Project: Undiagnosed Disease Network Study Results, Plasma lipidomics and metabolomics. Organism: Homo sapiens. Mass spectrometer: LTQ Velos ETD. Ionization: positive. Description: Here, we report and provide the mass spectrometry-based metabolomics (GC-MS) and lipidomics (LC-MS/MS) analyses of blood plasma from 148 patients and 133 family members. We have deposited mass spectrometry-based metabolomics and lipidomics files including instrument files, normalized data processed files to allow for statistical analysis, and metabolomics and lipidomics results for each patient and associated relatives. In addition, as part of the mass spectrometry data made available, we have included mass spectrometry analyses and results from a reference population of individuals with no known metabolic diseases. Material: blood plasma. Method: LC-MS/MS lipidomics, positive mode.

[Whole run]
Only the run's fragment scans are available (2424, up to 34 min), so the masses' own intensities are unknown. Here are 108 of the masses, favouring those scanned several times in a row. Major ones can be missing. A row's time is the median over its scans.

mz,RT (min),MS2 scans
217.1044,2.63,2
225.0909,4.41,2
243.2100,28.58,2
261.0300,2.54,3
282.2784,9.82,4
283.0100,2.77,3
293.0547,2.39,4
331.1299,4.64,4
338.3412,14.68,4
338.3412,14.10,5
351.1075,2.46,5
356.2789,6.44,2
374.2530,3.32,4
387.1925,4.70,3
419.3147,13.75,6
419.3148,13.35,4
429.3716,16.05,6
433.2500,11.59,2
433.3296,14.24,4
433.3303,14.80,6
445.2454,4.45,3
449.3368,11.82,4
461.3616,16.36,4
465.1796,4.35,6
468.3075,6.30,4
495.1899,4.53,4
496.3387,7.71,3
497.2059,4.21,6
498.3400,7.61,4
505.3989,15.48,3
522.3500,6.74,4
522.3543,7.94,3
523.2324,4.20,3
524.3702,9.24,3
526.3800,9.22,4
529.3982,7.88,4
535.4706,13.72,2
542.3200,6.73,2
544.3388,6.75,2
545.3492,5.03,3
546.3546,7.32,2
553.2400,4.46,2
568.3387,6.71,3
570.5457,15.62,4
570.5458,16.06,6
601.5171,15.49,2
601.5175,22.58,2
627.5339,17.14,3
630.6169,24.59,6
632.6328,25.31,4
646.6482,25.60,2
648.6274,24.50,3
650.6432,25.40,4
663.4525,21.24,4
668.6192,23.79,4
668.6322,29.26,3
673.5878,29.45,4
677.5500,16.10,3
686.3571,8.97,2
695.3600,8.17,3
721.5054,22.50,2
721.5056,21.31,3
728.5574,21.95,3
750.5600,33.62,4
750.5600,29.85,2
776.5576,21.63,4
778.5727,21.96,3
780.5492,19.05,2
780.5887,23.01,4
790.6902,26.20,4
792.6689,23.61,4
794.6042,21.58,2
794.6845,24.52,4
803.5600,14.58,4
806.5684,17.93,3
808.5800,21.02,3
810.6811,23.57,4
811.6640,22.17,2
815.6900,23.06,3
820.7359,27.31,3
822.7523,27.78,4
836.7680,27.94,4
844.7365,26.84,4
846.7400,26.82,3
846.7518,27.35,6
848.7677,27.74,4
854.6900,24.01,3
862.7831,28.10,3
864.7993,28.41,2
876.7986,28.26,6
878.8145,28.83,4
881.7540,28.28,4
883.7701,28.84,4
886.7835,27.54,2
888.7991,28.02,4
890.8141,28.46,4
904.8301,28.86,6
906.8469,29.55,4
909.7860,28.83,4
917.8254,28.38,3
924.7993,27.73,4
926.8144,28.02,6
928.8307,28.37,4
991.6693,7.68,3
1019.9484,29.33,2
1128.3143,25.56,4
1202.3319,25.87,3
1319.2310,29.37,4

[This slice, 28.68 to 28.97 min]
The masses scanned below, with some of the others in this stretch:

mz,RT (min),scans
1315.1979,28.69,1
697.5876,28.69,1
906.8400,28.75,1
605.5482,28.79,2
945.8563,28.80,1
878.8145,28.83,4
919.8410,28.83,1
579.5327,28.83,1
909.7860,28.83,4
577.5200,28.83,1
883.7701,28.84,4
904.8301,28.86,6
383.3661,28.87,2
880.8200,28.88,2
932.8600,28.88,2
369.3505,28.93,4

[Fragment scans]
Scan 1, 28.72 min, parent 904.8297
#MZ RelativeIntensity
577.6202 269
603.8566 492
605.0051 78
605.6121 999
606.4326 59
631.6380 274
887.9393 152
Best ion formula, uncertain: C57H110NO6+.
Peak formulas, by exact mass:
631.6380 C43H83O2+

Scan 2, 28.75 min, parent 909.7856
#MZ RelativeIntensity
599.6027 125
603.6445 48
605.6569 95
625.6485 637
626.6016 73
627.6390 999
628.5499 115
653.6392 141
Likely formula C57H106O6 ([M+Na]+, ion C57H106NaO6+). This scan alone may not settle the call.
Peak formulas, by exact mass:
603.6445 C42H83O+
605.6569 C42H85O+
625.6485 C41H85O3+
627.6390 C42H84NaO+

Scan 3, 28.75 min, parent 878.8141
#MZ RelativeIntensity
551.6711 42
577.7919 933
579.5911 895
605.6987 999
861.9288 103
Best ion formula, uncertain: C55H108NO6+. This scan alone may not settle the call.

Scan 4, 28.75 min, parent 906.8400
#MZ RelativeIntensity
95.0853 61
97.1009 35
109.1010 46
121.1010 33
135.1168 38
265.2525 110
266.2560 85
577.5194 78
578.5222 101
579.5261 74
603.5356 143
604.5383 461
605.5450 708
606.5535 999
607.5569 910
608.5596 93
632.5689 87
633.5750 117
The ion is C57H110NO6+. The selected precursor is its M+2 isotope peak.

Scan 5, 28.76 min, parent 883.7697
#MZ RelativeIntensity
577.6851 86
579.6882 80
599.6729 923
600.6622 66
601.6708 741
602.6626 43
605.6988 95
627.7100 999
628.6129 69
The ion is C55H104NaO6+. This scan alone may not settle the call.

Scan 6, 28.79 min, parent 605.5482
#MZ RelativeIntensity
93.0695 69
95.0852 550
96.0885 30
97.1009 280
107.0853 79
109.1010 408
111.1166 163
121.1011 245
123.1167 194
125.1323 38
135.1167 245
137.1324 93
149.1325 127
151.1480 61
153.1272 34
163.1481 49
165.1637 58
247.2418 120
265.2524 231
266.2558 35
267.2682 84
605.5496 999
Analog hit: DG 34:1 | [M+H-H2O]+ | delta +28.0313 | +C2H4. That gives C39H73O4+. Treat the relationship as a lead only.
Peak formulas, by exact mass:
93.0695 C7H9+
95.0852 C7H11+
97.1009 C7H13+
107.0853 C8H11+
109.1010 C8H13+
111.1166 C8H15+
121.1011 C9H13+
123.1167 C9H15+
125.1323 C9H17+
135.1167 C10H15+
137.1324 C10H17+
149.1325 C11H17+
151.1480 C11H19+
163.1481 C12H19+
165.1637 C12H21+
247.2418 C18H31+
265.2524 C18H33O+
267.2682 C18H35O+
605.5496 precursor

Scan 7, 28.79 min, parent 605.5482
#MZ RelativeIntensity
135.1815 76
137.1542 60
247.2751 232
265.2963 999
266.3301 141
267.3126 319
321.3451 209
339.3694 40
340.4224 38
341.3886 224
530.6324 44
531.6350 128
The ion is C39H73O4+. This scan alone may not settle the call.

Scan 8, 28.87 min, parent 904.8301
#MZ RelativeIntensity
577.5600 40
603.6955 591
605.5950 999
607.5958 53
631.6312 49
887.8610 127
Elutes with scan 2, and the two masses fit one molecule, C57H106O6, as [M+Na]+ there and [M+NH4]+ here. That would make the ion C57H110NO6+.

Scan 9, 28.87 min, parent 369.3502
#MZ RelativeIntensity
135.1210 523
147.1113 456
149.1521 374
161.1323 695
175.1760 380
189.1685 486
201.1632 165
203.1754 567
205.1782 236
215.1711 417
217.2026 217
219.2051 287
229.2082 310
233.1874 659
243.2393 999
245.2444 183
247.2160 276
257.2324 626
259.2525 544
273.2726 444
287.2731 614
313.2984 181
Best ion formula, uncertain: C27H45+. This scan alone may not settle the call. Much of the strong signal is not assigned to this ion.

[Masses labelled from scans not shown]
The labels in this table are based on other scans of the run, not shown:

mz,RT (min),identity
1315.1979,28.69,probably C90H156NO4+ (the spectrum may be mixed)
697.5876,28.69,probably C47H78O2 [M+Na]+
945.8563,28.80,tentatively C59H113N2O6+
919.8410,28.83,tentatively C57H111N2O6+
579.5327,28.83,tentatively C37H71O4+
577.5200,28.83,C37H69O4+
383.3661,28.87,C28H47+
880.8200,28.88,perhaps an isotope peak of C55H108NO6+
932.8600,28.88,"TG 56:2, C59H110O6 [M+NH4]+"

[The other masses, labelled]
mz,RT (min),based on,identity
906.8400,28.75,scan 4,perhaps an isotope peak of C57H110NO6+
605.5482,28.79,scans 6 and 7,C39H73O4+
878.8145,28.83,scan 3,tentatively C55H108NO6+
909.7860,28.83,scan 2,probably C57H106O6 [M+Na]+
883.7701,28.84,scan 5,probably C55H104NaO6+
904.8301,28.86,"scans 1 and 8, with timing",probably [M+NH4]+ of the molecule that gives 909.7860 (C57H106O6)
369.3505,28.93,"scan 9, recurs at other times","tentatively C27H45+ (the spectrum may be mixed) (perhaps background, or a peak's tail)"

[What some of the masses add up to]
- At 28.83 min, 2 masses probably come from one molecule, C57H106O6: 909.7860 [M+Na]+ and 904.8301 [M+NH4]+.